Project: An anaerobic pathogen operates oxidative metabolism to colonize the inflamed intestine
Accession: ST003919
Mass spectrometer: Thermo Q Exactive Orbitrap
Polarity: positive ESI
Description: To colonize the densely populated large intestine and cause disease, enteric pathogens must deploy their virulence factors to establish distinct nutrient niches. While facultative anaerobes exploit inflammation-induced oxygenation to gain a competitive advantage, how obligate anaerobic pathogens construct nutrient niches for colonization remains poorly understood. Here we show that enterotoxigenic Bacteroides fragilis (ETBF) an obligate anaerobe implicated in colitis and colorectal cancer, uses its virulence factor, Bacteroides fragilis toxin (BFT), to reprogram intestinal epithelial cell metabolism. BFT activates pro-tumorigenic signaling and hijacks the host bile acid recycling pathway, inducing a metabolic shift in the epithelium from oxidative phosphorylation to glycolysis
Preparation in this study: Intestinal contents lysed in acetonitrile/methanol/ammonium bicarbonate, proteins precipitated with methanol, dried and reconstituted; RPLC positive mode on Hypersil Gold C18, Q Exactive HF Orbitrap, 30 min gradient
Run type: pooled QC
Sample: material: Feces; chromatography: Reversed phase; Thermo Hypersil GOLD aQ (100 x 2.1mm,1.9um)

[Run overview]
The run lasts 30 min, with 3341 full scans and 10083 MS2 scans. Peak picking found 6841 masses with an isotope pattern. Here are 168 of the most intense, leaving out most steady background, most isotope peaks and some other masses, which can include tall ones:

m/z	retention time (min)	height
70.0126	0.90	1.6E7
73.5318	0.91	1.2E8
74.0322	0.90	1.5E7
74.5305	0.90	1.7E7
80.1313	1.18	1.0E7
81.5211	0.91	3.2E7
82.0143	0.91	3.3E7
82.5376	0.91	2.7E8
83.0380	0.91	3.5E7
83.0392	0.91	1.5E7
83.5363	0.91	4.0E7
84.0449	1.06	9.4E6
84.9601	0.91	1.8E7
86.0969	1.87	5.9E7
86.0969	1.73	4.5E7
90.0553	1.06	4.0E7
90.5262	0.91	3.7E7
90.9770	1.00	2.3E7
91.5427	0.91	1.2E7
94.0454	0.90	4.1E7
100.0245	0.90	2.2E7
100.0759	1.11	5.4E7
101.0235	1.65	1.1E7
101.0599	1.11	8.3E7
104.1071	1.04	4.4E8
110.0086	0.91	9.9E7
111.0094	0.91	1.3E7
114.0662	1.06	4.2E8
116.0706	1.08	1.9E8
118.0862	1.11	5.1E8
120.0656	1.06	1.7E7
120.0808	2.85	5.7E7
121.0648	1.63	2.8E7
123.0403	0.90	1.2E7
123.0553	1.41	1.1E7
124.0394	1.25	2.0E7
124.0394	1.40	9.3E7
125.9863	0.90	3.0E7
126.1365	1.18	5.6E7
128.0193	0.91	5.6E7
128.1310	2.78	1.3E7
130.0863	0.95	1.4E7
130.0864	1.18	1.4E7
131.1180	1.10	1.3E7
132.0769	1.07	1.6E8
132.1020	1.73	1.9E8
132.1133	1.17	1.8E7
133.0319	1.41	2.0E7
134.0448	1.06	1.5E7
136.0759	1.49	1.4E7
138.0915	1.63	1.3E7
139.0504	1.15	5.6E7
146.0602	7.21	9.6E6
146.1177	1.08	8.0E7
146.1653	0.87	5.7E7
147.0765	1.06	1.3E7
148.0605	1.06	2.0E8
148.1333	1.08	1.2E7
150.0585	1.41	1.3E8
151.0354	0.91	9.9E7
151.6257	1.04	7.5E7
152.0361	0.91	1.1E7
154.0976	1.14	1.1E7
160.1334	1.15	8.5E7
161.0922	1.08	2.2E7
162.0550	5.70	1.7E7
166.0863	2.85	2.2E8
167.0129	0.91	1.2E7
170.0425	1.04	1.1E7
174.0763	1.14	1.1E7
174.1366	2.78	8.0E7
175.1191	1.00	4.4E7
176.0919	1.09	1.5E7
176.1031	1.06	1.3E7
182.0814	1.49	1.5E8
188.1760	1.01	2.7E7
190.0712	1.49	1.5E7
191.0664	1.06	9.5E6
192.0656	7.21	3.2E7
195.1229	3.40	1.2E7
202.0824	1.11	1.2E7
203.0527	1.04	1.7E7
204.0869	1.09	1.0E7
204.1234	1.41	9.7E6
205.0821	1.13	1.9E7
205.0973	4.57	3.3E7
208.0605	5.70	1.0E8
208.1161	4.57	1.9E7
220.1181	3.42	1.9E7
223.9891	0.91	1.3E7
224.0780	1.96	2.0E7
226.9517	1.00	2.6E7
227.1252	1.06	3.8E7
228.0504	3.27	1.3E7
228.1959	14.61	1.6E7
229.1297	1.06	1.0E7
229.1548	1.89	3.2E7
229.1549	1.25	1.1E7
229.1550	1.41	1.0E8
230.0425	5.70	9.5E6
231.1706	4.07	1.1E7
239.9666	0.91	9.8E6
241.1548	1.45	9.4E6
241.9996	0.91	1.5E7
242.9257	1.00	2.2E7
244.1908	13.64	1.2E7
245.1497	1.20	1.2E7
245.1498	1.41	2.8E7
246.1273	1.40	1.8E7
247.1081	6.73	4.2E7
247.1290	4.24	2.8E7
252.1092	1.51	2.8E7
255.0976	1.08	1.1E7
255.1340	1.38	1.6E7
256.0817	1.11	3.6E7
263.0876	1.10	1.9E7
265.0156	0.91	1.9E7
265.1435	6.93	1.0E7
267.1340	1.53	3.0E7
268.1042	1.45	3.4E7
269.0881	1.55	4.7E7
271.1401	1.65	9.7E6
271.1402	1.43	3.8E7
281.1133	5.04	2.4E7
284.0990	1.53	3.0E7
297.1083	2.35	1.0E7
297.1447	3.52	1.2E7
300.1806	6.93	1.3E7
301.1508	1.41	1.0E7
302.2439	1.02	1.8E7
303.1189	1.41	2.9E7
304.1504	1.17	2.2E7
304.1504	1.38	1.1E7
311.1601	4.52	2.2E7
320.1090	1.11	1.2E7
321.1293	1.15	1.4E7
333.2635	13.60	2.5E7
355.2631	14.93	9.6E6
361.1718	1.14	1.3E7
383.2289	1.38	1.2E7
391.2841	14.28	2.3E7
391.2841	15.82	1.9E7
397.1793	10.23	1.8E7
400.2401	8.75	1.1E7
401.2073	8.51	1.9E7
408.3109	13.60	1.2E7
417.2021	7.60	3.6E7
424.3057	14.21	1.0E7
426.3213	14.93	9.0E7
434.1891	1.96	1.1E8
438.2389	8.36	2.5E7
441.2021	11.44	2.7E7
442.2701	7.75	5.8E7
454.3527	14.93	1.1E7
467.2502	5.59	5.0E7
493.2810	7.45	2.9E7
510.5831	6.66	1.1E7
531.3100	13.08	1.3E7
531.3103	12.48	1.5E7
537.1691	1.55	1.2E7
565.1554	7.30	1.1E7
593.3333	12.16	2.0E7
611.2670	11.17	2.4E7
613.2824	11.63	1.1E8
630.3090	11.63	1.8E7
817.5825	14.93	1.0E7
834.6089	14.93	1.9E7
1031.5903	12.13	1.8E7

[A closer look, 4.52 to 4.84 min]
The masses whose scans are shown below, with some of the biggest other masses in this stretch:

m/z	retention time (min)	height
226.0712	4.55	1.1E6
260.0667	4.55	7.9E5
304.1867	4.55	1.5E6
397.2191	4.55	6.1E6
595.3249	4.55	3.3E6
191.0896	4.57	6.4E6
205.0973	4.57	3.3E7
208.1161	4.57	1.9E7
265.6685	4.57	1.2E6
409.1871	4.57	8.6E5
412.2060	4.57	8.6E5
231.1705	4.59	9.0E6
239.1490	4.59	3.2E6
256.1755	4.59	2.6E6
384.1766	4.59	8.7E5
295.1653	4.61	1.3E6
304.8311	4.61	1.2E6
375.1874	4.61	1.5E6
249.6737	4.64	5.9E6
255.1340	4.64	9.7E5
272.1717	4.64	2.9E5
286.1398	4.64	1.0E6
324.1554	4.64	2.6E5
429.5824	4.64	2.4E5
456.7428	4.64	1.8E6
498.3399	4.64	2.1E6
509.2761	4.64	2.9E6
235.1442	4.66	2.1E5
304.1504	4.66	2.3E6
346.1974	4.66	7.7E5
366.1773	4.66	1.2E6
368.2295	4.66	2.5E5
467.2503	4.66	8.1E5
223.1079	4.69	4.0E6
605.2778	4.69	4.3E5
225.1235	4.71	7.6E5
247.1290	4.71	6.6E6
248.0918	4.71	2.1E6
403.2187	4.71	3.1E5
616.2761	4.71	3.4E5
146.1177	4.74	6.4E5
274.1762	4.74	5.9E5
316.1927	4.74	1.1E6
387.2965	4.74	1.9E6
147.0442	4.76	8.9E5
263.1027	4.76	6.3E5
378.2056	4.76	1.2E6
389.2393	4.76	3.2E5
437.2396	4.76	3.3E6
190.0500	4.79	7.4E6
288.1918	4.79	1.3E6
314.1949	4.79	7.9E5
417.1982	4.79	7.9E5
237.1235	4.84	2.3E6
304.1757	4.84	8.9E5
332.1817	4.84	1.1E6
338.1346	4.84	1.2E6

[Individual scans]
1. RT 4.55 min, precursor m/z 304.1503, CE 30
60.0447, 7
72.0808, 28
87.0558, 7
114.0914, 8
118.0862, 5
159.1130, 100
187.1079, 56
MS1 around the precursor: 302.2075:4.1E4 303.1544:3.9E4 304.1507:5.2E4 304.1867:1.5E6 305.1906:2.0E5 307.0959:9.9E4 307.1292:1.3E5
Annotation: C12H22N3O6+; most likely C12H21N3O6 as [M+H]+. No structure assigned. (p = 0.99).
Peak formulas, by exact mass:
- 187.1079 C8H15N2O3+
- 159.1130 C7H15N2O2+
- 118.0862 C5H12NO2+
- 114.0914 C6H12NO+
- 87.0558 C3H7N2O+
- 72.0808 C4H10N+
- 60.0447 C2H6NO+

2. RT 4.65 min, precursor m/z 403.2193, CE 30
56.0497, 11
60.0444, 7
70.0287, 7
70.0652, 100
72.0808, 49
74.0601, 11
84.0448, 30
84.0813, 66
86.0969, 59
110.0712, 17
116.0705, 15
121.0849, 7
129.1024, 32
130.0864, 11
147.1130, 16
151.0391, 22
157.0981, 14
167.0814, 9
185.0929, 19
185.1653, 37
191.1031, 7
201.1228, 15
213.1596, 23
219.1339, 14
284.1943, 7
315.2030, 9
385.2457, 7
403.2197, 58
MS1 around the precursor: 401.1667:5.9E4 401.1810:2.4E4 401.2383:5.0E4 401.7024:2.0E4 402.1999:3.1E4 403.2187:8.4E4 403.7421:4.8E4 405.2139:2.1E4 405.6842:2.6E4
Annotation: C17H31N4O7+; most likely C17H30N4O7 as [M+H]+. No structure assigned. A better scan would help confirm this. (p = 0.90).
Peak formulas, by exact mass:
- 403.2197 precursor
- 315.2030 C14H27N4O4+ (loss of C3H4O3)
- 219.1339 C9H19N2O4+
- 213.1596 C11H21N2O2+
- 201.1228 C9H17N2O3+
- 191.1031 C7H15N2O4+
- 185.1653 C10H21N2O+
- 185.0929 C8H13N2O3+
- 167.0814 C8H11N2O2+
- 157.0981 C7H13N2O2+
- 151.0391 C8H7O3+
- 147.1130 C6H15N2O2+
- 130.0864 C6H12NO2+
- 129.1024 C6H13N2O+
- 116.0705 C5H10NO2+
- 110.0712 C5H8N3+
- 86.0969 C5H12N+
- 84.0813 C5H10N+
- 84.0448 C4H6NO+
- 74.0601 C3H8NO+
- 72.0808 C4H10N+
- 70.0652 C4H8N+
- 70.0287 C3H4NO+
- 60.0444 C2H6NO+
- 56.0497 C3H6N+

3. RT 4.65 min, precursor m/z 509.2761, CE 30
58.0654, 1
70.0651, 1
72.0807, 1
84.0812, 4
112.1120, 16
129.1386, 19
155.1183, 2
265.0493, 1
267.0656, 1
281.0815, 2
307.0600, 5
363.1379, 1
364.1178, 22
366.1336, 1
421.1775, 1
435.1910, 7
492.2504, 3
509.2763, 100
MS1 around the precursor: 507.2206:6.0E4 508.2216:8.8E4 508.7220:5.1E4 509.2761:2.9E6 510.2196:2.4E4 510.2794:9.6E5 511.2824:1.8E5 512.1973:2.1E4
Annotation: C28H37N4O5+; most likely C28H36N4O5 as [M+H]+. No structure assigned. (p = 0.98).
Peak formulas, by exact mass:
- 509.2763 precursor
- 492.2504 C28H34N3O5+ (loss of NH3)
- 435.1910 C25H27N2O5+ (loss of C3H10N2)
- 421.1775 C24H25N2O5+ (loss of C4H12N2)
- 366.1336 C21H20NO5+
- 364.1178 C21H18NO5+
- 307.0600 C18H11O5+
- 281.0815 C17H13O4+
- 267.0656 C16H11O4+
- 265.0493 C16H9O4+
- 155.1183 C8H15N2O+
- 129.1386 C7H17N2+
- 112.1120 C7H14N+
- 84.0812 C5H10N+
- 72.0807 C4H10N+
- 70.0651 C4H8N+
- 58.0654 C3H8N+

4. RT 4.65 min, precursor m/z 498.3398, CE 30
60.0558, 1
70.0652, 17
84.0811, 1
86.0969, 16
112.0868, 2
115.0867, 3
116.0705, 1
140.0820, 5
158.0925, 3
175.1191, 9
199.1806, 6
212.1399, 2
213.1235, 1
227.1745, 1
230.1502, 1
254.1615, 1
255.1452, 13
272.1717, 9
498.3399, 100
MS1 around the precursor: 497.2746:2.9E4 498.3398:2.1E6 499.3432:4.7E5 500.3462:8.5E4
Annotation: C23H44N7O5+; most likely C23H43N7O5 as [M+H]+. No structure assigned. (p = 1.00).
Peak formulas, by exact mass:
- 498.3399 precursor
- 272.1717 C11H22N5O3+
- 255.1452 C11H19N4O3+
- 254.1615 C11H20N5O2+
- 230.1502 C10H20N3O3+
- 213.1235 C10H17N2O3+
- 212.1399 C10H18N3O2+
- 199.1806 C11H23N2O+
- 175.1191 C6H15N4O2+
- 158.0925 C6H12N3O2+
- 140.0820 C6H10N3O+
- 116.0705 C5H10NO2+
- 115.0867 C5H11N2O+
- 112.0868 C5H10N3+
- 86.0969 C5H12N+
- 84.0811 C5H10N+
- 70.0652 C4H8N+
Structure candidates for C23H43N7O5 [M+H]+, most likely first:
- CCC(C)C(N)C(=O)NC(C(=O)N1CCCC1C(=O)NC(CCCNC(=N)N)C(=O)O)C(C)CC (in silico), p=0.06
- CCC(C)C(NC(=O)C(N)CC(C)C)C(=O)N1CCCC1C(=O)NC(CCCNC(=N)N)C(=O)O (in silico), p=0.04
- CCC(C)C(N)C(=O)NC(CC(C)C)C(=O)N1CCCC1C(=O)NC(CCCNC(=N)N)C(=O)O (in silico), p=0.04
- something else, p=0.86

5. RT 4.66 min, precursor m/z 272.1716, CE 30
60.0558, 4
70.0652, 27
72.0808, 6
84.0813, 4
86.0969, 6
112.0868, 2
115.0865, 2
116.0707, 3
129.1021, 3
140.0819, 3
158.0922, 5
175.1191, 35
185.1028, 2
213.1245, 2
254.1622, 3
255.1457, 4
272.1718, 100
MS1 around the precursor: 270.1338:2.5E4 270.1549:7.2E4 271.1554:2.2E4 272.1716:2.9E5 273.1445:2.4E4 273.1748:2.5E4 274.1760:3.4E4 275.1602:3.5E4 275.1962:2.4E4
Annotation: Elutes with scan 4, which has this ion among its fragments, so it may be a piece broken off in the ion source. Going by this scan only: Tentative: Prolylarginine (C11H21N5O3, [M+H]+), C1CCC(C(=O)NC(CCCNC(=N)N)C(=O)O)N1, or a close isomer.
Peak formulas, by exact mass:
- 272.1718 precursor
- 255.1457 C11H19N4O3+ (loss of NH3)
- 254.1622 C11H20N5O2+ (loss of H2O)
- 213.1245 C10H17N2O3+ (loss of CH5N3)
- 175.1191 C6H15N4O2+ (loss of C5H7NO)
- 158.0922 C6H12N3O2+
- 140.0819 C6H10N3O+
- 116.0707 C5H10NO2+
- 115.0865 C5H11N2O+
- 112.0868 C5H10N3+
- 84.0813 C5H10N+
- 72.0808 C4H10N+
- 70.0652 C4H8N+

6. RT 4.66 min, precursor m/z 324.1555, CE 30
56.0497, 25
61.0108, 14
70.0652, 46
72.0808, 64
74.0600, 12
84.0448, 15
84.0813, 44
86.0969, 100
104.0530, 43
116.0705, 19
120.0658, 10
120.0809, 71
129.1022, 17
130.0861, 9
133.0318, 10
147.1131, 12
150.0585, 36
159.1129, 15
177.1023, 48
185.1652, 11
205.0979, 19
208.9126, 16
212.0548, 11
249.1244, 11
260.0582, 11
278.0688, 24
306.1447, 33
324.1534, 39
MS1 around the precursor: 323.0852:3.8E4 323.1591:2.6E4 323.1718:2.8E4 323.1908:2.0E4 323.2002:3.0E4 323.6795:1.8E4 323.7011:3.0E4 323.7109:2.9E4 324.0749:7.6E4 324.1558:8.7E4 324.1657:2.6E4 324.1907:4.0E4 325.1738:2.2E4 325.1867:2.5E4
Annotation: C15H22N3O5+; most likely C15H21N3O5 as [M+H]+. No structure assigned. (p = 0.99).
Peak formulas, by exact mass:
- 324.1534 precursor
- 306.1447 C15H20N3O4+ (loss of H2O)
- 249.1244 C13H17N2O3+ (loss of C2H5NO2)
- 212.0548 C9H10NO5+
- 205.0979 C11H13N2O2+
- 177.1023 C10H13N2O+
- 159.1129 C7H15N2O2+
- 147.1131 C6H15N2O2+
- 130.0861 C6H12NO2+
- 129.1022 C6H13N2O+
- 120.0809 C8H10N+
- 120.0658 C4H10NO3+
- 116.0705 C5H10NO2+
- 86.0969 C5H12N+
- 84.0813 C5H10N+
- 84.0448 C4H6NO+
- 74.0600 C3H8NO+
- 72.0808 C4H10N+
- 70.0652 C4H8N+
- 56.0497 C3H6N+

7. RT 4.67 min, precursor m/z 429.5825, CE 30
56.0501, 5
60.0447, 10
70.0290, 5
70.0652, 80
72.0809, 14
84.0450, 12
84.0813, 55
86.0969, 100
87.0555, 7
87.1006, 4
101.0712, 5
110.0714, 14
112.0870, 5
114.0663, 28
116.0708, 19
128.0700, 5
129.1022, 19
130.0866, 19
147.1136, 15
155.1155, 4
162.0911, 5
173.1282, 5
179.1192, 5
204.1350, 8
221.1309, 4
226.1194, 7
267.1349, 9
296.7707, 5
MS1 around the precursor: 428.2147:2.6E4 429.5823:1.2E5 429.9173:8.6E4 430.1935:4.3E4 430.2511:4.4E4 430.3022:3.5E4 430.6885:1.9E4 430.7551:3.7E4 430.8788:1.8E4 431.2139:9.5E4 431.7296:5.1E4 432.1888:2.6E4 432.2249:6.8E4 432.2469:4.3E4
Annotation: Low-mass fragments fit 162.0911 C10H12NO+, 130.0866 C6H12NO2+, 129.1022 C6H13N2O+, 116.0708 C5H10NO2+, 114.0663 C4H8N3O+, 110.0714 C5H8N3+, 87.0555 C3H7N2O+, 86.0969 C5H12N+, 84.0813 C5H10N+, 84.0450 C4H6NO+, 72.0809 C4H10N+, 70.0652 C4H8N+, 60.0447 C2H6NO+. Possible markers: 86.0969 (leucine or isoleucine immonium), 84.0813 (lysine or pipecolate immonium), 70.0652 (proline immonium). The spectrum may be mixed.

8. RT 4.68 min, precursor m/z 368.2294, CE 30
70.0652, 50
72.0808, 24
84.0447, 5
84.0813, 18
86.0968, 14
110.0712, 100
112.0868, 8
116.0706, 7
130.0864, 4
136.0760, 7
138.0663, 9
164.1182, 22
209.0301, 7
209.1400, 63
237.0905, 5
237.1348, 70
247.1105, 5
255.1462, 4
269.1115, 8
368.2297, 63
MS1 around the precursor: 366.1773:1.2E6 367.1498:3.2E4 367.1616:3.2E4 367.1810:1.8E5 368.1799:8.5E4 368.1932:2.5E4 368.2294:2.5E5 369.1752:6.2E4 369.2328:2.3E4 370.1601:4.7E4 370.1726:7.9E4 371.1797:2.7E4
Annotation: C17H30N5O4+; most likely C17H29N5O4 as [M+H]+. No structure assigned. (p = 0.97).
Peak formulas, by exact mass:
- 368.2297 precursor
- 255.1462 C11H19N4O3+
- 237.1348 C11H17N4O2+
- 209.1400 C10H17N4O+
- 164.1182 C9H14N3+
- 138.0663 C6H8N3O+
- 136.0760 C8H10NO+
- 130.0864 C6H12NO2+
- 116.0706 C5H10NO2+
- 112.0868 C5H10N3+
- 110.0712 C5H8N3+
- 86.0968 C5H12N+
- 84.0813 C5H10N+
- 84.0447 C4H6NO+
- 72.0808 C4H10N+
- 70.0652 C4H8N+
Structure candidates for C17H29N5O4 [M+H]+, most likely first:
- CCC(C)C(NC(=O)C(NC(=O)C(N)Cc1cnc[nH]1)C(C)C)C(=O)O, p=0.17
- CC(C)CC(NC(=O)C(NC(=O)C(N)Cc1cnc[nH]1)C(C)C)C(=O)O, p=0.06
- something else, p=0.77

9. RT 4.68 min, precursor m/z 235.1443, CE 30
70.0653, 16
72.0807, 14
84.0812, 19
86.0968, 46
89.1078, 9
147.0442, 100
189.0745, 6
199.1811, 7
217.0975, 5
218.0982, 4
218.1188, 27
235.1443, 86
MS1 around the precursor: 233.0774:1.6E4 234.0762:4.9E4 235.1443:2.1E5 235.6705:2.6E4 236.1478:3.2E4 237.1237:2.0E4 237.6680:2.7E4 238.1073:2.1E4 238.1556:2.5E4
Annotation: [M+H]+ of C13H18N2O2, probably Coumaroyl putrescin, NCCCCNC(=O)C=Cc1ccc(O)cc1. (p = 0.81). Likely class: Cinnamic acids and derivatives.
Peak formulas, by exact mass:
- 235.1443 precursor
- 147.0442 C9H7O2+ coumaroyl acylium
- 89.1078 C4H13N2+ (piece *NCCCCN)
- 86.0968 C5H12N+
- 84.0812 C5H10N+
- 72.0807 C4H10N+ (piece *CCCCN)
- 70.0653 C4H8N+
Structure candidates for C13H18N2O2 [M+H]+, most likely first:
- Coumaroyl putrescin, NCCCCNC(=O)C=Cc1ccc(O)cc1, p=0.81
- something else, p=0.19

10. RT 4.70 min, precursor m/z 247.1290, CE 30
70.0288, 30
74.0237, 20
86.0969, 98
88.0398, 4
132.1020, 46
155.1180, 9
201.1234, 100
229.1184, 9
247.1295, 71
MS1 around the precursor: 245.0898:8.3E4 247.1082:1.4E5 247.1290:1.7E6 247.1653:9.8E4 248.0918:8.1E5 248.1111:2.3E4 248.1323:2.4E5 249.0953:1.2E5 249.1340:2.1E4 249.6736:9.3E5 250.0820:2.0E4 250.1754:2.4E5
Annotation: Composition C10H19N2O5+; not identified further. (p = 1.00).
Peak formulas, by exact mass:
- 247.1295 precursor
- 229.1184 C10H17N2O4+ (loss of H2O)
- 201.1234 C9H17N2O3+ (loss of CH2O2)
- 155.1180 C8H15N2O+ (loss of C2H4O4)
- 132.1020 C6H14NO2+
- 88.0398 C3H6NO2+
- 86.0969 C5H12N+
- 74.0237 C2H4NO2+
- 70.0288 C3H4NO+

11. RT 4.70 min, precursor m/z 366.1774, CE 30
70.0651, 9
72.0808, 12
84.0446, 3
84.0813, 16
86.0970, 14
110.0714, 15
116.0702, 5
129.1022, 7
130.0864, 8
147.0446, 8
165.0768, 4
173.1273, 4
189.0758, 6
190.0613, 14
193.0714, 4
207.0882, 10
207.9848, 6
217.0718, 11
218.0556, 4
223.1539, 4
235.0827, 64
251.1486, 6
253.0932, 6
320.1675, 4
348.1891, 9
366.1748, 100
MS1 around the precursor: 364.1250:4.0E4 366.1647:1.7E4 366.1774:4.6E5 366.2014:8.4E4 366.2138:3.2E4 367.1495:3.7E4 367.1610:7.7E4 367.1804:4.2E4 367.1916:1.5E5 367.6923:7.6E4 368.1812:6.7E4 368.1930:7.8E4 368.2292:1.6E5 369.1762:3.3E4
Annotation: Tentative formulas, best first: C16H24N5O5+, score 0.47. Low-mass fragments fit 165.0768 C7H9N4O+, 130.0864 C6H12NO2+, 129.1022 C6H13N2O+, 110.0714 C5H8N3+, 86.0970 C5H12N+, 84.0813 C5H10N+, 72.0808 C4H10N+, 70.0651 C4H8N+. Possible markers: 110.0714 (histidine immonium), 86.0970 (leucine or isoleucine immonium), 84.0813 (lysine or pipecolate immonium).

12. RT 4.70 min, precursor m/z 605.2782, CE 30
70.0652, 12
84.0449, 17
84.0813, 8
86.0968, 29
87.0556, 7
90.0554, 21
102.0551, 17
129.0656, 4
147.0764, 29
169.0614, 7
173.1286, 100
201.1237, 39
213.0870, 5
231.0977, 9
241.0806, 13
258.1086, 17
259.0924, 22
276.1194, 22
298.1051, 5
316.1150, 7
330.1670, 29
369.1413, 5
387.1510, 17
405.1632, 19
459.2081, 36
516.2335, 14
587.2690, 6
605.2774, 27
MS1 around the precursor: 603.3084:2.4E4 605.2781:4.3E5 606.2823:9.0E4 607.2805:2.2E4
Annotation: C24H41N6O12+; most likely C24H40N6O12 as [M+H]+. No structure assigned. (p = 1.00).
Peak formulas, by exact mass:
- 605.2774 precursor
- 587.2690 C24H39N6O11+ (loss of H2O)
- 459.2081 C19H31N4O9+
- 369.1413 C15H21N4O7+
- 330.1670 C14H24N3O6+
- 316.1150 C12H18N3O7+
- 276.1194 C10H18N3O6+
- 259.0924 C10H15N2O6+
- 258.1086 C10H16N3O5+
- 241.0806 C8H11N5O4+•
- 231.0977 C9H15N2O5+
- 213.0870 C9H13N2O4+
- 201.1237 C9H17N2O3+
- 173.1286 C8H17N2O2+
- 169.0614 C7H9N2O3+
- 147.0764 C5H11N2O3+
- 129.0656 C5H9N2O2+
- 102.0551 C4H8NO2+
- 90.0554 C3H8NO2+
- 87.0556 C3H7N2O+
- 86.0968 C5H12N+
- 84.0813 C5H10N+
- 84.0449 C4H6NO+
- 70.0652 C4H8N+

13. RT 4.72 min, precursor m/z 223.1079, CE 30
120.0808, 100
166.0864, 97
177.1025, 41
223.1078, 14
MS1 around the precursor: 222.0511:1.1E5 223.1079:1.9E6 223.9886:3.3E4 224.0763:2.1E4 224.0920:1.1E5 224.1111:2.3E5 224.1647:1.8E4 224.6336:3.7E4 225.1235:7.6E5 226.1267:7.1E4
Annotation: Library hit: Glycyl-L-phenylalanine; C11H14N2O3; [M+H]+; NCC(=O)NC(Cc1ccccc1)C(=O)O.
Peak formulas, by exact mass:
- 223.1078 precursor
- 177.1025 C10H13N2O+ (loss of CH2O2)
- 166.0864 C9H12NO2+ (piece *NC(Cc1ccccc1)C(=O)O)
- 120.0808 C8H10N+ phenylalanine immonium

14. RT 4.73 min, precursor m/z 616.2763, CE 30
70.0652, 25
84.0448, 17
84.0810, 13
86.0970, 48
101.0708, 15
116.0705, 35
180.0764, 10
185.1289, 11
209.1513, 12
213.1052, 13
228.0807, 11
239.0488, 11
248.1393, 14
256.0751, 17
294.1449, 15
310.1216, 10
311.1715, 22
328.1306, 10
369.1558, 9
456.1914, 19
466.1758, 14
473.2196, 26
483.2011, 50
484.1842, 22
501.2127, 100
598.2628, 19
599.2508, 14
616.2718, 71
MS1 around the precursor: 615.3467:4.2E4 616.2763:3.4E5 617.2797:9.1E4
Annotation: Tentative formulas, best first: C33H38N5O7+, score 0.44. Neutral losses: NH3 to 599.2508. Low-mass fragments fit 116.0705 C5H10NO2+, 101.0708 C4H9N2O+, 86.0970 C5H12N+, 84.0810 C5H10N+, 84.0448 C4H6NO+, 70.0652 C4H8N+. Possible markers: 86.0970 (leucine or isoleucine immonium), 84.0448 (glutamate or glutamine fragment), 70.0652 (proline immonium).

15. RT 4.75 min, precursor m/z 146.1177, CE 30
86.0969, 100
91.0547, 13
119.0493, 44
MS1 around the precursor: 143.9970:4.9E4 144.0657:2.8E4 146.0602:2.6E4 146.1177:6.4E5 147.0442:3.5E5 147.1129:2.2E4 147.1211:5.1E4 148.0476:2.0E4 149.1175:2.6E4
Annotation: Composition C7H16NO2+; not identified further. (p = 0.98).
Peak formulas, by exact mass:
- 86.0969 C5H12N+ (loss of C2H4O2)

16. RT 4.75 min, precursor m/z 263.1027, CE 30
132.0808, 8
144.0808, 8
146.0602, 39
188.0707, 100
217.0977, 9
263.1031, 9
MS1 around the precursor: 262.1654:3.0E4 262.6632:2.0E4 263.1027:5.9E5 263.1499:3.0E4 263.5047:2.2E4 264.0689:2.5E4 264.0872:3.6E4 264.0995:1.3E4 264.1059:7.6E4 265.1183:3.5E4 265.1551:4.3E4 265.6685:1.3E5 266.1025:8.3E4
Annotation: C13H15N2O4+; most likely C13H14N2O4 as [M+H]+. No structure assigned. (p = 1.00). Likely class: Indoles and derivatives.
Peak formulas, by exact mass:
- 263.1031 precursor
- 217.0977 C12H13N2O2+ (loss of CH2O2)
- 188.0707 C11H10NO2+ (loss of C2H5NO2)
- 146.0602 C9H8NO+
- 144.0808 C10H10N+
- 132.0808 C9H10N+

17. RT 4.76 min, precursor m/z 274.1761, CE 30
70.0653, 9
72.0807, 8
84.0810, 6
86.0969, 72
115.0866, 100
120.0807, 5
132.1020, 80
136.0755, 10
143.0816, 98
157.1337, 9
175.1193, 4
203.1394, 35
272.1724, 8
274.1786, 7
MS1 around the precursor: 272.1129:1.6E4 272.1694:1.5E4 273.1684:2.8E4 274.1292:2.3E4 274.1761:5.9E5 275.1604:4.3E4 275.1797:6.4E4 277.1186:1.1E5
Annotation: C12H24N3O4+; most likely C12H23N3O4 as [M+H]+. No structure assigned. (p = 0.99).
Peak formulas, by exact mass:
- 203.1394 C9H19N2O3+ (loss of C3H5NO)
- 157.1337 C8H17N2O+
- 143.0816 C6H11N2O2+
- 136.0755 C8H10NO+
- 132.1020 C6H14NO2+
- 120.0807 C8H10N+
- 115.0866 C5H11N2O+
- 86.0969 C5H12N+
- 84.0810 C5H10N+
- 72.0807 C4H10N+
- 70.0653 C4H8N+
Structure candidates for C12H23N3O4 [M+H]+, most likely first:
- Ala-Ala-Leu, CC(C)CC(NC(=O)C(C)NC(=O)C(C)N)C(=O)O, p=0.19
- Ala-Ala-Ile, CCC(C)C(NC(=O)C(C)NC(=O)C(C)N)C(=O)O, p=0.14
- something else, p=0.67

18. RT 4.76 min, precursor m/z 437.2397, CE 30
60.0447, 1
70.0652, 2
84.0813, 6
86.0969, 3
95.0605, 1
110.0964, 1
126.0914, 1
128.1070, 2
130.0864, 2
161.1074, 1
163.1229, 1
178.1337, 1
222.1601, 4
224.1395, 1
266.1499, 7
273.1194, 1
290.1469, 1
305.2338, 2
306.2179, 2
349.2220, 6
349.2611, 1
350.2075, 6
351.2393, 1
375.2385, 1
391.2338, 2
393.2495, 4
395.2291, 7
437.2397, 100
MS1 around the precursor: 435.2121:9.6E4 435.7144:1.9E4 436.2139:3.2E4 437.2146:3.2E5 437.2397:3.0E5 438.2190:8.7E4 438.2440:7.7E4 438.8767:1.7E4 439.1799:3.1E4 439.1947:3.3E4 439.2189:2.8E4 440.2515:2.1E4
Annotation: Composition C21H33N4O6+; not identified further. (p = 0.95).
Peak formulas, by exact mass:
- 437.2397 precursor
- 395.2291 C19H31N4O5+ (loss of C2H2O)
- 393.2495 C20H33N4O4+ (loss of CO2)
- 391.2338 C20H31N4O4+ (loss of CH2O2)
- 375.2385 C20H31N4O3+ (loss of CH2O3)
- 351.2393 C18H31N4O3+ (loss of C3H2O3)
- 350.2075 C18H28N3O4+ (loss of C3H5NO2)
- 349.2611 C19H33N4O2+ (loss of C2O4)
- 306.2179 C17H28N3O2+
- 305.2338 C17H29N4O+
- 273.1194 C10H17N4O5+
- 266.1499 C13H20N3O3+
- 224.1395 C11H18N3O2+
- 222.1601 C12H20N3O+
- 178.1337 C10H16N3+
- 163.1229 C10H15N2+
- 161.1074 C10H13N2+
- 130.0864 C6H12NO2+
- 128.1070 C7H14NO+
- 126.0914 C7H12NO+
- 110.0964 C7H12N+
- 95.0605 C5H7N2+
- 86.0969 C5H12N+
- 84.0813 C5H10N+
- 70.0652 C4H8N+
- 60.0447 C2H6NO+

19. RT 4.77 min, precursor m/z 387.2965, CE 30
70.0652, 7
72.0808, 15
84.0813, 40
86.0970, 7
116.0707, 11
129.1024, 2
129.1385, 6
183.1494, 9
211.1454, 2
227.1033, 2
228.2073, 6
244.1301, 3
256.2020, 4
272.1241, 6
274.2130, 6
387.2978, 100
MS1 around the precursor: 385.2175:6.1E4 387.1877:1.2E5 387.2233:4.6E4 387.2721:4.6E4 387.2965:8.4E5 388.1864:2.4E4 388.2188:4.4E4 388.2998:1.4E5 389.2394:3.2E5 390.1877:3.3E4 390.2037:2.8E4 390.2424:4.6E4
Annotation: C19H39N4O4+; most likely C19H38N4O4 as [M+H]+. No structure assigned. (p = 0.95). Likely class: Carboxylic acids and derivatives.
Peak formulas, by exact mass:
- 387.2978 precursor
- 274.2130 C13H28N3O3+
- 256.2020 C13H26N3O2+
- 244.1301 C10H18N3O4+
- 228.2073 C12H26N3O+
- 183.1494 C10H19N2O+
- 129.1385 C7H17N2+
- 129.1024 C6H13N2O+
- 116.0707 C5H10NO2+
- 86.0970 C5H12N+
- 84.0813 C5H10N+
- 72.0808 C4H10N+
- 70.0652 C4H8N+

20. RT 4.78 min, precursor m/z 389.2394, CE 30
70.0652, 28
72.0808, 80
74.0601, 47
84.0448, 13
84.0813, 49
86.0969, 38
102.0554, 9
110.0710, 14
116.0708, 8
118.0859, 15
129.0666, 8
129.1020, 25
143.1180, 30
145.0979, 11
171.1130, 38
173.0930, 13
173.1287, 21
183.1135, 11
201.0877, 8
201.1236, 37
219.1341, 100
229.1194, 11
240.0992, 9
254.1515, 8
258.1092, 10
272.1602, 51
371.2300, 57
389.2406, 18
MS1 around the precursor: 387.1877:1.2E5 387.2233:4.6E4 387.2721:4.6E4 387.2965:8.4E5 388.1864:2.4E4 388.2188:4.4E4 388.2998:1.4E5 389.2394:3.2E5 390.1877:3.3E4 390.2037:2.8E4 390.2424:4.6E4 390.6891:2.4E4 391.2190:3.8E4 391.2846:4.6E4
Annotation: C17H33N4O6+; most likely C17H32N4O6 as [M+H]+. No structure assigned. (p = 1.00).
Peak formulas, by exact mass:
- 389.2406 precursor
- 371.2300 C17H31N4O5+ (loss of H2O)
- 272.1602 C12H22N3O4+
- 258.1092 C10H16N3O5+
- 229.1194 C10H17N2O4+
- 219.1341 C9H19N2O4+
- 201.1236 C9H17N2O3+
- 201.0877 C8H13N2O4+
- 183.1135 C9H15N2O2+
- 173.1287 C8H17N2O2+
- 173.0930 C7H13N2O3+
- 171.1130 C8H15N2O2+
- 145.0979 C6H13N2O2+
- 143.1180 C7H15N2O+
- 129.1020 C6H13N2O+
- 129.0666 C5H9N2O2+
- 118.0859 C5H12NO2+
- 116.0708 C5H10NO2+
- 110.0710 C5H8N3+
- 102.0554 C4H8NO2+
- 86.0969 C5H12N+
- 84.0813 C5H10N+
- 84.0448 C4H6NO+
- 74.0601 C3H8NO+
- 72.0808 C4H10N+
- 70.0652 C4H8N+
Structure candidates for C17H32N4O6 [M+H]+, most likely first:
- CC(N)C(=O)NC(C(=O)NC(C(=O)NC(C(=O)O)C(C)C)C(C)O)C(C)C, p=0.07
- CC(NC(=O)C(N)C(C)C)C(=O)NC(C(=O)NC(C(=O)O)C(C)C)C(C)O (in silico), p=0.06
- CC(N)C(=O)NC(C(=O)NC(C(=O)NC(C(=O)O)C(C)O)C(C)C)C(C)C, p=0.03
- something else, p=0.84

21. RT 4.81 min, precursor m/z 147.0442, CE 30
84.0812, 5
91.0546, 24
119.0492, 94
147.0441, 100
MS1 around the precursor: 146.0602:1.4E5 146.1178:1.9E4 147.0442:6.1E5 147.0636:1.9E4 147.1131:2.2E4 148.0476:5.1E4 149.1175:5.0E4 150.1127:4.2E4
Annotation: Composition C9H7O2+; not identified further. (p = 0.99).
Peak formulas, by exact mass:
- 147.0441 precursor
- 119.0492 C8H7O+ (loss of CO)
- 91.0546 C7H7+ (loss of C2O2)

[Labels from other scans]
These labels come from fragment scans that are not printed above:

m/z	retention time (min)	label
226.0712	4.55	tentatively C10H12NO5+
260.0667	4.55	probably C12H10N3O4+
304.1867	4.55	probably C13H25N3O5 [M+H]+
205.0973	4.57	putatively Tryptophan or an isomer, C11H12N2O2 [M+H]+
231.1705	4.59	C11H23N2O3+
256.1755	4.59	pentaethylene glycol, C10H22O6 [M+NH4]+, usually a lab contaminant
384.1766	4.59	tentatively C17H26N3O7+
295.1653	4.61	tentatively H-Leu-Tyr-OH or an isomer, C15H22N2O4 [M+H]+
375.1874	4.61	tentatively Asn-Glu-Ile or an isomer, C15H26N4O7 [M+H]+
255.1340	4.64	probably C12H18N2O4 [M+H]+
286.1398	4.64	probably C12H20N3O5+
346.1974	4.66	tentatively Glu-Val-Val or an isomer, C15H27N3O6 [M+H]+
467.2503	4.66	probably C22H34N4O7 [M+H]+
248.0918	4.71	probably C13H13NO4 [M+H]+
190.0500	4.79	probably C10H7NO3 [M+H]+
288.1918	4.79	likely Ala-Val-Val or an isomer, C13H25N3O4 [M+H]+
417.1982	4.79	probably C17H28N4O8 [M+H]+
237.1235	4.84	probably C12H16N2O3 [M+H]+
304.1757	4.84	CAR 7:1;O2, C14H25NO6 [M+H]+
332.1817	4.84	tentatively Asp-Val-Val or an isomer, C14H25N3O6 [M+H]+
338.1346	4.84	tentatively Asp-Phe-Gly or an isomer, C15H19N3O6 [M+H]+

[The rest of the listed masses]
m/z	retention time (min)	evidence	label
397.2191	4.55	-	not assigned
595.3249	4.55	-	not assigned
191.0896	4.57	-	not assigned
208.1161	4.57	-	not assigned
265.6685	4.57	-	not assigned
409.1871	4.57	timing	probably [2M+H]+ of the molecule that gives 205.0973 (putatively Tryptophan or an isomer)
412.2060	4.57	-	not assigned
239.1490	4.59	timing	probably [M+H]+ of the molecule that gives 256.1755 (pentaethylene glycol), usually a lab contaminant
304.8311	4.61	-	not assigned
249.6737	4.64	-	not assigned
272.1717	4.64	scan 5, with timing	tentatively Prolylarginine or an isomer, C11H21N5O3 [M+H]+, though it may just be an in-source fragment of the molecule that gives 498.3399 (C23H43N7O5)
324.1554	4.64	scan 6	probably C15H21N3O5 [M+H]+
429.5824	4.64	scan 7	not assigned
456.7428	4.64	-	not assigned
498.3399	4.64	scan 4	probably C23H43N7O5 [M+H]+
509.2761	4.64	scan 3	probably C28H36N4O5 [M+H]+
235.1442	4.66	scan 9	likely Coumaroyl putrescin, C13H18N2O2 [M+H]+
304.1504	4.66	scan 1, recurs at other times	probably C12H21N3O6 [M+H]+ (perhaps background, or a peak's tail)
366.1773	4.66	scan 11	not assigned
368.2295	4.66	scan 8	probably C17H29N5O4 [M+H]+
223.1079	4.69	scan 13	putatively Glycyl-L-phenylalanine, C11H14N2O3 [M+H]+
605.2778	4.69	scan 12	probably C24H40N6O12 [M+H]+
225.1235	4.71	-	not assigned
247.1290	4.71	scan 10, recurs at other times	C10H19N2O5+ (perhaps background, or a peak's tail)
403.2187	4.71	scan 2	probably C17H30N4O7 [M+H]+
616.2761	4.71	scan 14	not assigned
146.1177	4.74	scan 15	C7H16NO2+
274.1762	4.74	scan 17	probably C12H23N3O4 [M+H]+
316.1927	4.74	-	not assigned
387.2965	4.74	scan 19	probably C19H38N4O4 [M+H]+
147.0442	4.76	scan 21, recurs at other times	C9H7O2+ (perhaps background, or a peak's tail)
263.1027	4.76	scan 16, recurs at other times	probably C13H14N2O4 [M+H]+ (perhaps background, or a peak's tail)
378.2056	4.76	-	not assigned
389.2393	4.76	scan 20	probably C17H32N4O6 [M+H]+
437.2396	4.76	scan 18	C21H33N4O6+
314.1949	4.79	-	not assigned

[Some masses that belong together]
- At 4.57 min, 2 masses probably come from one molecule, putatively Tryptophan or an isomer (C11H12N2O2): 205.0973 [M+H]+ and 409.1871 [2M+H]+.
- At 4.59 min, 2 masses probably come from one molecule, pentaethylene glycol (C10H22O6), usually a lab contaminant: 256.1755 [M+NH4]+ and 239.1490 [M+H]+.